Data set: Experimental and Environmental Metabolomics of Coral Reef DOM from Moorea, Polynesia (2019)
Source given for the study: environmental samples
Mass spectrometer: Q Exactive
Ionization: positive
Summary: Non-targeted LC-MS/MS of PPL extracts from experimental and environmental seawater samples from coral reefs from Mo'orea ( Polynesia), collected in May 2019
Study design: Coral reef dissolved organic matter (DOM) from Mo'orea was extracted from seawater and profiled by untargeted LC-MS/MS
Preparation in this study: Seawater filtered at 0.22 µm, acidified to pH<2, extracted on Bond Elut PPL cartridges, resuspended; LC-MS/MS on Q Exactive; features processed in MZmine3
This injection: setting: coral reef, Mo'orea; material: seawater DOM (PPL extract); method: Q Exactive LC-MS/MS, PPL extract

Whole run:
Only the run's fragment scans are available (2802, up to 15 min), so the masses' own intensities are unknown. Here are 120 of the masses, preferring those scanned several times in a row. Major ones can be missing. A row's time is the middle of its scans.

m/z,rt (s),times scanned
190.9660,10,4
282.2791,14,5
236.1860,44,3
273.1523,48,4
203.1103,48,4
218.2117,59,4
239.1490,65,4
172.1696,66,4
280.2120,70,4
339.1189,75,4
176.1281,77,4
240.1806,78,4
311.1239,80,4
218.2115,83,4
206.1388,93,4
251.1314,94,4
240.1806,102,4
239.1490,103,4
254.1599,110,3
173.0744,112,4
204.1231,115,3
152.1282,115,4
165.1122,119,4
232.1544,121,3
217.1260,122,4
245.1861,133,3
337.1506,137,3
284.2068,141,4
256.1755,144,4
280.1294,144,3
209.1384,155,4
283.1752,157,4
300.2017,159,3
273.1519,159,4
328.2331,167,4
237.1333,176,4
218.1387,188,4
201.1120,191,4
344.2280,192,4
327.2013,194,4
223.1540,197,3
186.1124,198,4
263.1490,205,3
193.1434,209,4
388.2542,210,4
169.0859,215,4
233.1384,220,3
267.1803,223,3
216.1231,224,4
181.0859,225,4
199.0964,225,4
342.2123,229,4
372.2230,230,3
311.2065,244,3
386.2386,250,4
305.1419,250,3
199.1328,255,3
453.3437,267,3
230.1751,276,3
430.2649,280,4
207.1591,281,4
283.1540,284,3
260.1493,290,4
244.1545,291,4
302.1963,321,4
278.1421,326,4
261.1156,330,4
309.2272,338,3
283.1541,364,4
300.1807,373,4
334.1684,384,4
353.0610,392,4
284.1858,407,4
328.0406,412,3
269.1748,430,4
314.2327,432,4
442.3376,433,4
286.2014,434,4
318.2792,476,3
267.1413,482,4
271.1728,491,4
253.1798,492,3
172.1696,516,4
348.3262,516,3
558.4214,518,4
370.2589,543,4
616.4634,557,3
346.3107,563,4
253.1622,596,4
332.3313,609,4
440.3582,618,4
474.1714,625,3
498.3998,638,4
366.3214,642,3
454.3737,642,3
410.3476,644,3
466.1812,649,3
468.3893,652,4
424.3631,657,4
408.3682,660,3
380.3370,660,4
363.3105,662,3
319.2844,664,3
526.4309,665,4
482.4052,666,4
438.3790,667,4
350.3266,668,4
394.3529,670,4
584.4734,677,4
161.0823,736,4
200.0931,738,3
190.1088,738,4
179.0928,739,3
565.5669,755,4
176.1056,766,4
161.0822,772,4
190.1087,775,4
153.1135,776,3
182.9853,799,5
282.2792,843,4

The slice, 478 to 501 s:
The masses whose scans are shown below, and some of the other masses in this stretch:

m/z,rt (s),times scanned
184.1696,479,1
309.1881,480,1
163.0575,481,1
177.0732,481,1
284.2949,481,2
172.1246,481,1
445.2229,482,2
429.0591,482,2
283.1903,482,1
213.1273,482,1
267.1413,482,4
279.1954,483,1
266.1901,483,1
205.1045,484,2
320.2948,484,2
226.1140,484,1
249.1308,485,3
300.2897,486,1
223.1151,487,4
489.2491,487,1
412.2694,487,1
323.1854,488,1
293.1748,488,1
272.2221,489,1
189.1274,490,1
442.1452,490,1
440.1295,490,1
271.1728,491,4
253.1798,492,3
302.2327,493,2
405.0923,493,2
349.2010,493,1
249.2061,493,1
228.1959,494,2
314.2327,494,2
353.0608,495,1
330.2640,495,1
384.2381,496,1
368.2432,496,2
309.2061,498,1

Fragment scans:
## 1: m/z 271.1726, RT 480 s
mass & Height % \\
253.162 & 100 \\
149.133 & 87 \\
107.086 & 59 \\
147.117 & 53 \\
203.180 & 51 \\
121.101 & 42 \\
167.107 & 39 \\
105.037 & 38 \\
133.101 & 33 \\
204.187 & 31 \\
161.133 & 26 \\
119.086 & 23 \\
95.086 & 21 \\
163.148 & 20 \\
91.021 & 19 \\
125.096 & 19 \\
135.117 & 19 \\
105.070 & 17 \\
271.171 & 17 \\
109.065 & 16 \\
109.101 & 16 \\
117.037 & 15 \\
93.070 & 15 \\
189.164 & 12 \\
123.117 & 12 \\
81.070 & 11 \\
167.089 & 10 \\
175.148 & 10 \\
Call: Ion formula C15H27O2S+; adduct and structure open.
Peaks: m/z 81.070 C6H9+; m/z 91.021 C3H7OS+; m/z 93.070 C7H9+; m/z 95.086 C7H11+; m/z 105.037 C4H9OS+; m/z 105.070 C8H9+; m/z 107.086 C8H11+; m/z 109.065 C7H9O+; m/z 109.101 C8H13+; m/z 117.037 C5H9OS+; m/z 119.086 C9H11+; m/z 121.101 C9H13+; m/z 123.117 C9H15+; m/z 125.096 C8H13O+; m/z 133.101 C10H13+; m/z 135.117 C10H15+; m/z 147.117 C11H15+; m/z 149.133 C11H17+; m/z 161.133 C12H17+; m/z 163.148 C12H19+; m/z 167.089 C10H15S+; m/z 167.107 C10H15O2+; m/z 175.148 C13H19+; m/z 189.164 C14H21+; m/z 203.180 C15H23+; m/z 204.187 C15H24+•; m/z 253.162 C15H25OS+ (H2O lost); m/z 271.171 C15H27O2S+ precursor

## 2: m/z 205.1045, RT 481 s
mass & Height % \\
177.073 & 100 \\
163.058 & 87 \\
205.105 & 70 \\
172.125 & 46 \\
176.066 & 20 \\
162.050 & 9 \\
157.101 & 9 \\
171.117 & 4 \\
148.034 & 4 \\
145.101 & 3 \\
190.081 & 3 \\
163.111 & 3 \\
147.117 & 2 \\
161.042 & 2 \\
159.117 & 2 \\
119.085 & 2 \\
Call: Ion formula C13H17S+; adduct and structure open.
Peaks: m/z 157.101 C12H13+ (CH4S lost); m/z 163.058 C10H11S+ (C3H6 lost); m/z 172.125 C13H16+•; m/z 176.066 C11H12S+•; m/z 177.073 C11H13S+ (C2H4 lost); m/z 205.105 C13H17S+ precursor

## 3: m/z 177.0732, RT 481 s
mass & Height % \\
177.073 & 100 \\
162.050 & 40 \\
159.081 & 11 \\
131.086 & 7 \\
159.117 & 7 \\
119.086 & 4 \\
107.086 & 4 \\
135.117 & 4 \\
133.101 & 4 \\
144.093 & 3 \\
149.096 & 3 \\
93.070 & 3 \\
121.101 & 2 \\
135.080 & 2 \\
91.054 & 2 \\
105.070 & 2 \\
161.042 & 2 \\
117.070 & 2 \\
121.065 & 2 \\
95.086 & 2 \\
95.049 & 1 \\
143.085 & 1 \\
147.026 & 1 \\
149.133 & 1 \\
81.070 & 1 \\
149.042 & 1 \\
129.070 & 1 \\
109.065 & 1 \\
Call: Ion formula C11H13S+; adduct and structure open. Possibly formed in the source.
Peaks: m/z 91.054 C7H7+ (C4H6S lost); m/z 93.070 C7H9+ (C4H4S lost); m/z 95.086 C7H11+ (C4H2S lost); m/z 105.070 C8H9+ (C3H4S lost); m/z 107.086 C8H11+ (C3H2S lost); m/z 117.070 C9H9+ (C2H4S lost); m/z 119.086 C9H11+ (C2H2S lost); m/z 131.086 C10H11+ (CH2S lost); m/z 133.101 C10H13+ (CS lost); m/z 161.042 C10H9S+ (CH4 lost); m/z 162.050 C10H10S+•; m/z 177.073 C11H13S+ precursor

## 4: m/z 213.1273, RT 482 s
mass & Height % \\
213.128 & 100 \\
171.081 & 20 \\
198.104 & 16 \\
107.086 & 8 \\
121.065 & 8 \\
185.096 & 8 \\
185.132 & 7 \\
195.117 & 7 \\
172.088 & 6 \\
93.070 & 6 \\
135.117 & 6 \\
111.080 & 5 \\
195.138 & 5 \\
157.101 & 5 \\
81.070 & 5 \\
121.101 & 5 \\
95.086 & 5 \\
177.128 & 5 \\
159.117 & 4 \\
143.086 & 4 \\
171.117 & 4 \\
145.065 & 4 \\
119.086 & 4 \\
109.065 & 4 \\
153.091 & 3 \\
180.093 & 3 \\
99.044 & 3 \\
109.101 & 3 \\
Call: Ion formula C15H17O+; adduct and structure open. Possibly formed in the source.
Peaks: m/z 81.070 C6H9+; m/z 93.070 C7H9+; m/z 95.086 C7H11+; m/z 107.086 C8H11+; m/z 109.065 C7H9O+; m/z 109.101 C8H13+; m/z 111.080 C7H11O+; m/z 119.086 C9H11+ (C6H6O lost); m/z 121.065 C8H9O+ (C7H8 lost); m/z 121.101 C9H13+ (C6H4O lost); m/z 143.086 C11H11+ (C4H6O lost); m/z 145.065 C10H9O+ (C5H8 lost); m/z 157.101 C12H13+ (C3H4O lost); m/z 159.117 C12H15+ (C3H2O lost); m/z 171.081 C12H11O+ (C3H6 lost); m/z 171.117 C13H15+ (C2H2O lost); m/z 172.088 C12H12O+•; m/z 180.093 C14H12+•; m/z 185.096 C13H13O+ (C2H4 lost); m/z 185.132 C14H17+ (CO lost); m/z 195.117 C15H15+ (H2O lost); m/z 198.104 C14H14O+•; m/z 213.128 C15H17O+ precursor

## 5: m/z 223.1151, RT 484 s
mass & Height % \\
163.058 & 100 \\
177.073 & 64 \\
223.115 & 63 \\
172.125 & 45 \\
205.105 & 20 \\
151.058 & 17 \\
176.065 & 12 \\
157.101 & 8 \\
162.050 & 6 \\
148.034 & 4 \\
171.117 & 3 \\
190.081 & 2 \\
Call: Ion formula C13H19OS+; adduct and structure open.
Peaks: m/z 151.058 C9H11S+ (C4H8O lost); m/z 157.101 C12H13+; m/z 163.058 C10H11S+ (C3H8O lost); m/z 172.125 C13H16+•; m/z 176.065 C11H12S+•; m/z 177.073 C11H13S+ (C2H6O lost); m/z 205.105 C13H17S+ (H2O lost); m/z 223.115 C13H19OS+ precursor

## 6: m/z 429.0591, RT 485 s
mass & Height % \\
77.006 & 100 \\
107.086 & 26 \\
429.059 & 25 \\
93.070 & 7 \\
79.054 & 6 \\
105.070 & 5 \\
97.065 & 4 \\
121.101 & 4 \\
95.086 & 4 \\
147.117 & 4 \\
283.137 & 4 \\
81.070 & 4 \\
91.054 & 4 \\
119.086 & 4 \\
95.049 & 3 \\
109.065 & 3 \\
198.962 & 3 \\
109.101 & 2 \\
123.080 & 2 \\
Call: By mass alone: 107.086 C8H11+, 93.070 C7H9+, 79.054 C6H7+. Ranked ion formulas (unconfirmed): C22H19Cl2N2OS+, score 0.36. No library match.

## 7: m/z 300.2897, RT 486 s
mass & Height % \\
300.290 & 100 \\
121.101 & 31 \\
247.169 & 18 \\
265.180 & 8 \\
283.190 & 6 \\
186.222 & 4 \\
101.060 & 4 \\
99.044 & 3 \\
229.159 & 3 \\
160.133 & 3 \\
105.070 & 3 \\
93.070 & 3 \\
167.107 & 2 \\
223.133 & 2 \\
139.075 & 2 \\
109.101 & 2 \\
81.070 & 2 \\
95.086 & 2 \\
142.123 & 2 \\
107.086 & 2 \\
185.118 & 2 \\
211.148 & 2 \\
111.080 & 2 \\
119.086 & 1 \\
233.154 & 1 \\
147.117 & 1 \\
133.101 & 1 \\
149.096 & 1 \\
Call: Best ion formula, uncertain: C18H38NO2+.
Peaks: m/z 81.070 C6H9+; m/z 93.070 C7H9+; m/z 95.086 C7H11+; m/z 99.044 C5H7O2+; m/z 101.060 C5H9O2+; m/z 105.070 C8H9+; m/z 107.086 C8H11+; m/z 109.101 C8H13+; m/z 111.080 C7H11O+; m/z 119.086 C9H11+; m/z 121.101 C9H13+; m/z 133.101 C10H13+; m/z 142.123 C8H16NO+; m/z 147.117 C11H15+; m/z 160.133 C8H18NO2+; m/z 186.222 C12H28N+; m/z 300.290 C18H38NO2+ precursor

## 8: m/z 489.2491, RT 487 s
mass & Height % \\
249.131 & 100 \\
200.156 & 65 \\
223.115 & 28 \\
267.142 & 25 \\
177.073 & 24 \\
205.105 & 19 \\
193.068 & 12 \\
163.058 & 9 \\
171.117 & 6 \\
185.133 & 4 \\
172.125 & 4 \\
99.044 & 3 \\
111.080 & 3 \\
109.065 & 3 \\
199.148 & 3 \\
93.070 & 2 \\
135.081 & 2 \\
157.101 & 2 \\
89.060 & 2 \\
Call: By mass alone: 171.117 C13H15+. Ranked ion formulas (unconfirmed): C28H41O3S2+, score 0.09. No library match.

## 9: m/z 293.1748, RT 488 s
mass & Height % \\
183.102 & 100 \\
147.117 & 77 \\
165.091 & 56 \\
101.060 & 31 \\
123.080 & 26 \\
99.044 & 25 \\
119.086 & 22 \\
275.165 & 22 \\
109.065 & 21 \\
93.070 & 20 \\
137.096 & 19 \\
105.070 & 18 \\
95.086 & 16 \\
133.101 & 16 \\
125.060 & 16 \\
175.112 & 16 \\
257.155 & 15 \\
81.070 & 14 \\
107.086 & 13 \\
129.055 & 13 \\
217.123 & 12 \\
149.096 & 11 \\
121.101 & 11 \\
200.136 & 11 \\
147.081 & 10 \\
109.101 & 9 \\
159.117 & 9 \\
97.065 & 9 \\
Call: Ion formula C17H25O4+; adduct and structure open.
Peaks: m/z 81.070 C6H9+; m/z 93.070 C7H9+; m/z 95.086 C7H11+; m/z 97.065 C6H9O+; m/z 99.044 C5H7O2+; m/z 101.060 C5H9O2+; m/z 105.070 C8H9+; m/z 107.086 C8H11+; m/z 109.065 C7H9O+; m/z 109.101 C8H13+; m/z 119.086 C9H11+; m/z 121.101 C9H13+; m/z 125.060 C7H9O2+; m/z 129.055 C6H9O3+; m/z 133.101 C10H13+; m/z 137.096 C9H13O+; m/z 147.081 C10H11O+; m/z 147.117 C11H15+; m/z 149.096 C10H13O+; m/z 159.117 C12H15+; m/z 165.091 C10H13O2+; m/z 175.112 C12H15O+; m/z 183.102 C10H15O3+; m/z 217.123 C14H17O2+ (C3H8O2 lost); m/z 257.155 C17H21O2+ (2 H2O lost)

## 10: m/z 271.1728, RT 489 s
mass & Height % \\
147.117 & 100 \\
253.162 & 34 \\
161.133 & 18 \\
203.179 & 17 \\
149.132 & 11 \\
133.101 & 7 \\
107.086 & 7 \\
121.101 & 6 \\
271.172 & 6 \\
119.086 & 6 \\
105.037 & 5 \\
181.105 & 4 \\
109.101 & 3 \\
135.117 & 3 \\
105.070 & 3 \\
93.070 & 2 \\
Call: Ion formula C15H27O2S+; adduct and structure open.
Peaks: m/z 105.037 C4H9OS+; m/z 107.086 C8H11+; m/z 119.086 C9H11+; m/z 121.101 C9H13+; m/z 133.101 C10H13+; m/z 147.117 C11H15+; m/z 149.132 C11H17+; m/z 161.133 C12H17+; m/z 181.105 C11H17S+ (C4H10O2 lost); m/z 203.179 C15H23+; m/z 253.162 C15H25OS+ (H2O lost); m/z 271.172 C15H27O2S+ precursor

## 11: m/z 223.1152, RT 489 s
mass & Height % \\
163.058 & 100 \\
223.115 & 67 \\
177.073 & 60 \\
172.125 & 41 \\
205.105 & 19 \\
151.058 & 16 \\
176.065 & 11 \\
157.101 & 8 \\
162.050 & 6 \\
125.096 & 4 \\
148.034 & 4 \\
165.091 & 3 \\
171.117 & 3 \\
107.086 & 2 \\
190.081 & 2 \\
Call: Ion formula C13H19OS+; adduct and structure open.
Peaks: m/z 125.096 C8H13O+ (C5H6S lost); m/z 151.058 C9H11S+ (C4H8O lost); m/z 157.101 C12H13+; m/z 163.058 C10H11S+ (C3H8O lost); m/z 172.125 C13H16+•; m/z 176.065 C11H12S+•; m/z 177.073 C11H13S+ (C2H6O lost); m/z 205.105 C13H17S+ (H2O lost); m/z 223.115 C13H19OS+ precursor

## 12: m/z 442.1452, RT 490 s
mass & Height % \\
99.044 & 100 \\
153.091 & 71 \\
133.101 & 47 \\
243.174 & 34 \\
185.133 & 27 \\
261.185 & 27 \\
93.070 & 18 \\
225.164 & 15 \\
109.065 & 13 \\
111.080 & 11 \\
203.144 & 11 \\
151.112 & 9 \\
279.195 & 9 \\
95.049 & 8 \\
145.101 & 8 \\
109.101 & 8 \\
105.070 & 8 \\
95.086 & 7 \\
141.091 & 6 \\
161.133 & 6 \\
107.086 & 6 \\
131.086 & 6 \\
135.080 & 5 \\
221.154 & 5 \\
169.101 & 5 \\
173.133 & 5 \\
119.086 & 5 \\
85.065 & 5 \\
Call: By mass alone: 169.101 C13H13+, 161.133 C12H17+, 153.091 C9H13O2+, 151.112 C10H15O+, 145.101 C11H13+, 141.091 C8H13O2+, 135.080 C9H11O+, 133.101 C10H13+, 131.086 C10H11+, 111.080 C7H11O+, 109.101 C8H13+, 109.065 C7H9O+, 107.086 C8H11+, 105.070 C8H9+, 99.044 C5H7O2+, 95.086 C7H11+, 95.049 C6H7O+, 93.070 C7H9+. Ranked ion formulas (unconfirmed): C21H29ClNO5S+, score 0.08. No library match.

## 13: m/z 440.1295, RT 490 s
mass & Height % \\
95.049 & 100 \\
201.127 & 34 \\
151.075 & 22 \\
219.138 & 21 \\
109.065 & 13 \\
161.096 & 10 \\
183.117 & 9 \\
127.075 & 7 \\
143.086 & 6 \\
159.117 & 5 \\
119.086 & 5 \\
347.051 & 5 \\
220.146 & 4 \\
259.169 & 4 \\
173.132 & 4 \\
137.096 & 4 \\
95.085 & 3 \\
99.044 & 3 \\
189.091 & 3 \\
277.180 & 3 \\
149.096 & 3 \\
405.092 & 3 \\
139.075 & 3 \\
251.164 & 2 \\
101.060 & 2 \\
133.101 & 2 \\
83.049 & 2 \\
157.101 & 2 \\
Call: By mass alone: 151.075 C9H11O2+, 143.086 C11H11+, 127.075 C7H11O2+, 109.065 C7H9O+, 95.049 C6H7O+. Ranked ion formulas (unconfirmed): C14H28NNaO11P+, score 0.26; C18H22N3O10+, score 0.13. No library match.

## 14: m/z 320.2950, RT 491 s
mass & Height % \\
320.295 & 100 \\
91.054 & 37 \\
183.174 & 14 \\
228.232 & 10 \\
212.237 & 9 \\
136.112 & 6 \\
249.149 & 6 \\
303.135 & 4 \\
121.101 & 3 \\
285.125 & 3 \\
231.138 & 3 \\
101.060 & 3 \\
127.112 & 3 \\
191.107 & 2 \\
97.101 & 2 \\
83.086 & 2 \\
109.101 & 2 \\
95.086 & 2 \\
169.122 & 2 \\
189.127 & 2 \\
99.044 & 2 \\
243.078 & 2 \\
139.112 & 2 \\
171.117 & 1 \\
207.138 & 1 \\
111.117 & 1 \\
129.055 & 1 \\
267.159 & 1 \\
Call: Ion C21H38NO+, likely [M]+ of C21H38NO; structure open. Likely class: Benzene and substituted derivatives.
Peaks: m/z 83.086 C6H11+; m/z 91.054 C7H7+; m/z 95.086 C7H11+; m/z 97.101 C7H13+; m/z 109.101 C8H13+; m/z 121.101 C9H13+; m/z 127.112 C8H15O+; m/z 136.112 C9H14N+; m/z 139.112 C9H15O+; m/z 183.174 C12H23O+; m/z 212.237 C14H30N+; m/z 228.232 C14H30NO+ (C7H8 lost); m/z 320.295 C21H38NO+ precursor

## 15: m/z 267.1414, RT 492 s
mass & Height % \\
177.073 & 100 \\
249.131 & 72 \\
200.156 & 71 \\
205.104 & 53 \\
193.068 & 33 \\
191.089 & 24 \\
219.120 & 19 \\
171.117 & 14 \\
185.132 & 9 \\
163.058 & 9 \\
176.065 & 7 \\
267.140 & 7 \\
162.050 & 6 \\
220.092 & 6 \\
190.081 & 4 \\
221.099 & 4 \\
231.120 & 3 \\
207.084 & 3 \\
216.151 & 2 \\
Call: Ion formula C15H23O2S+; adduct and structure open.
Peaks: m/z 163.058 C10H11S+; m/z 171.117 C13H15+; m/z 177.073 C11H13S+ (C4H10O2 lost); m/z 185.132 C14H17+; m/z 191.089 C12H15S+ (C3H8O2 lost); m/z 193.068 C11H13OS+ (C4H10O lost); m/z 200.156 C15H20+•; m/z 205.104 C13H17S+ (C2H6O2 lost); m/z 219.120 C14H19S+ (CH4O2 lost); m/z 249.131 C15H21OS+ (H2O lost); m/z 267.140 C15H23O2S+ precursor

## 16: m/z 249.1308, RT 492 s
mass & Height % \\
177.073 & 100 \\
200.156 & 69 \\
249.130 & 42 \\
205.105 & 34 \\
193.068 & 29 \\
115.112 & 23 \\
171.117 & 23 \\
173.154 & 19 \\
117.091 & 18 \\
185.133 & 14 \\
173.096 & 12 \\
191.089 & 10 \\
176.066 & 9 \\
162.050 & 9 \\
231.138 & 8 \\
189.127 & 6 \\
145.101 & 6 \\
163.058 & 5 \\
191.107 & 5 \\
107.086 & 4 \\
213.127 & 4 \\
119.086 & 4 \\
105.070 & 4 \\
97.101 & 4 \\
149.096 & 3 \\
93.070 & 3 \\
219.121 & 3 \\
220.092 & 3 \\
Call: Best ion formula, uncertain: C15H21OS+.
Peaks: m/z 107.086 C8H11+; m/z 115.112 C7H15O+; m/z 119.086 C9H11+; m/z 145.101 C11H13+; m/z 163.058 C10H11S+ (C5H10O lost); m/z 171.117 C13H15+ (C2H6OS lost); m/z 173.096 C12H13O+ (C3H8S lost); m/z 177.073 C11H13S+ (C4H8O lost); m/z 185.133 C14H17+ (CH4OS lost); m/z 189.127 C13H17O+ (C2H4S lost); m/z 191.089 C12H15S+ (C3H6O lost); m/z 193.068 C11H13OS+ (C4H8 lost); m/z 200.156 C15H20+•; m/z 205.105 C13H17S+ (C2H4O lost); m/z 213.127 C15H17O+; m/z 249.130 C15H21OS+ precursor

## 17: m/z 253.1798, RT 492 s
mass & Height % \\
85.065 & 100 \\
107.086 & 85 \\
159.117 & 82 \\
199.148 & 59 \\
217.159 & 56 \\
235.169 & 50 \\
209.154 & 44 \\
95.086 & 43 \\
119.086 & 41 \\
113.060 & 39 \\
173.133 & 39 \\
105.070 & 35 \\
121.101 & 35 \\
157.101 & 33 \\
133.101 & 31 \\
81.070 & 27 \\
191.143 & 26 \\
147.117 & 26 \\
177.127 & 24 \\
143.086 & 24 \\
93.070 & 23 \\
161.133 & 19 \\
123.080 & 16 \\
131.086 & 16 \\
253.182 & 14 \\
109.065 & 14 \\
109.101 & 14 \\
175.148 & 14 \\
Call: Ion formula C15H25O3+; adduct and structure open.
Peaks: m/z 81.070 C6H9+; m/z 85.065 C5H9O+; m/z 93.070 C7H9+; m/z 95.086 C7H11+; m/z 105.070 C8H9+; m/z 107.086 C8H11+; m/z 109.065 C7H9O+; m/z 109.101 C8H13+; m/z 113.060 C6H9O2+; m/z 119.086 C9H11+; m/z 121.101 C9H13+; m/z 131.086 C10H11+; m/z 133.101 C10H13+; m/z 147.117 C11H15+; m/z 157.101 C12H13+; m/z 159.117 C12H15+; m/z 161.133 C12H17+ (C3H8O3 lost); m/z 173.133 C13H17+; m/z 175.148 C13H19+ (C2H6O3 lost); m/z 177.127 C12H17O+ (C3H8O2 lost); m/z 191.143 C13H19O+ (C2H6O2 lost); m/z 199.148 C15H19+ (3 H2O lost); m/z 209.154 C13H21O2+ (C2H4O lost); m/z 217.159 C15H21O+ (2 H2O lost); m/z 235.169 C15H23O2+ (H2O lost); m/z 253.182 C15H25O3+ precursor

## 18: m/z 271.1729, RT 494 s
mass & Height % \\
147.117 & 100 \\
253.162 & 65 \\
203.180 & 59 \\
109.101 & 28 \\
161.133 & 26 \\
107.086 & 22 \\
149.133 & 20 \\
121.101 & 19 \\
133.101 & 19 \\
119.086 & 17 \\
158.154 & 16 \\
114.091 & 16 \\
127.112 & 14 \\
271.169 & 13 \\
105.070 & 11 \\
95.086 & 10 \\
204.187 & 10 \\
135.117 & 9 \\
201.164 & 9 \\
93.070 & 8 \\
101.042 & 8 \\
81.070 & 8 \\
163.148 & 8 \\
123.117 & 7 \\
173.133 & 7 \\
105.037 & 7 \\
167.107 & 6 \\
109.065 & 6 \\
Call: Ion formula C15H27O2S+; adduct and structure open.
Peaks: m/z 81.070 C6H9+; m/z 93.070 C7H9+; m/z 95.086 C7H11+; m/z 101.042 C5H9S+; m/z 105.037 C4H9OS+; m/z 105.070 C8H9+; m/z 107.086 C8H11+; m/z 109.065 C7H9O+; m/z 109.101 C8H13+; m/z 119.086 C9H11+; m/z 121.101 C9H13+; m/z 123.117 C9H15+; m/z 127.112 C8H15O+; m/z 133.101 C10H13+; m/z 135.117 C10H15+; m/z 147.117 C11H15+; m/z 149.133 C11H17+; m/z 161.133 C12H17+; m/z 163.148 C12H19+; m/z 167.107 C10H15O2+; m/z 173.133 C13H17+; m/z 201.164 C15H21+; m/z 203.180 C15H23+; m/z 253.162 C15H25OS+ (H2O lost)

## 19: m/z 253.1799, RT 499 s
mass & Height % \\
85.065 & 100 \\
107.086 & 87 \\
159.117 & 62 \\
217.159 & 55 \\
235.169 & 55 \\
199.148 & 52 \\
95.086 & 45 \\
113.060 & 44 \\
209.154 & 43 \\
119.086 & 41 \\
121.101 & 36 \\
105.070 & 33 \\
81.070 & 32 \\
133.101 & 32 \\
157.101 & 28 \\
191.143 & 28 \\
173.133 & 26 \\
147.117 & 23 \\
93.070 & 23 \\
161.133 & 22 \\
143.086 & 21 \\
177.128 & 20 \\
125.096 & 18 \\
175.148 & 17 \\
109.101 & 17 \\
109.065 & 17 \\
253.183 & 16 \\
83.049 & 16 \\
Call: Ion formula C15H25O3+; adduct and structure open.
Peaks: m/z 81.070 C6H9+; m/z 83.049 C5H7O+; m/z 85.065 C5H9O+; m/z 93.070 C7H9+; m/z 95.086 C7H11+; m/z 105.070 C8H9+; m/z 107.086 C8H11+; m/z 109.065 C7H9O+; m/z 109.101 C8H13+; m/z 113.060 C6H9O2+; m/z 119.086 C9H11+; m/z 121.101 C9H13+; m/z 125.096 C8H13O+; m/z 133.101 C10H13+; m/z 147.117 C11H15+; m/z 157.101 C12H13+; m/z 159.117 C12H15+; m/z 161.133 C12H17+ (C3H8O3 lost); m/z 173.133 C13H17+; m/z 175.148 C13H19+ (C2H6O3 lost); m/z 177.128 C12H17O+ (C3H8O2 lost); m/z 191.143 C13H19O+ (C2H6O2 lost); m/z 199.148 C15H19+ (3 H2O lost); m/z 209.154 C13H21O2+ (C2H4O lost); m/z 217.159 C15H21O+ (2 H2O lost); m/z 235.169 C15H23O2+ (H2O lost)

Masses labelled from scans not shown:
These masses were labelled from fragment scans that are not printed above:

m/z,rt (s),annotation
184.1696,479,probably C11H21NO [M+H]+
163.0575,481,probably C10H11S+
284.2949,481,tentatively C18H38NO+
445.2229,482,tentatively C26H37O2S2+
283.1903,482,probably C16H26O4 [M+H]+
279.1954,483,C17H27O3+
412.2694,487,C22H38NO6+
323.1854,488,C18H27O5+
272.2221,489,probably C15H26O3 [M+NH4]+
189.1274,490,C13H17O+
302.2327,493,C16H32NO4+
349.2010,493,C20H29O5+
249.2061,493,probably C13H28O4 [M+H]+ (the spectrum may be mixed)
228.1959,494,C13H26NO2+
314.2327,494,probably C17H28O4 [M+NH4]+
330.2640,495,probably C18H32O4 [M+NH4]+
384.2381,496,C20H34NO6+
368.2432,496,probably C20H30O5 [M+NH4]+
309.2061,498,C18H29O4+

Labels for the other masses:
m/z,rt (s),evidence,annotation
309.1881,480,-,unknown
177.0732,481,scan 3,probably C11H13S+
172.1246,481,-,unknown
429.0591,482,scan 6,unknown
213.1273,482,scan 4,C15H17O+
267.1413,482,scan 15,C15H23O2S+
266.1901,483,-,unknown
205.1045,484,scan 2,C13H17S+
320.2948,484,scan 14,probably C21H38NO [M]+
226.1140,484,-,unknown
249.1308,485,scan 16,tentatively C15H21OS+
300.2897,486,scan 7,tentatively C18H38NO2+
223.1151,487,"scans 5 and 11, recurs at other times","C13H19OS+ (perhaps background, or a peak's tail)"
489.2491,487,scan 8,unknown
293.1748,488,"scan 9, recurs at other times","C17H25O4+ (perhaps background, or a peak's tail)"
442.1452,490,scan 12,unknown
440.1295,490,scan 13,unknown
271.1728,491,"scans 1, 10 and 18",C15H27O2S+
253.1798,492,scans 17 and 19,C15H25O3+
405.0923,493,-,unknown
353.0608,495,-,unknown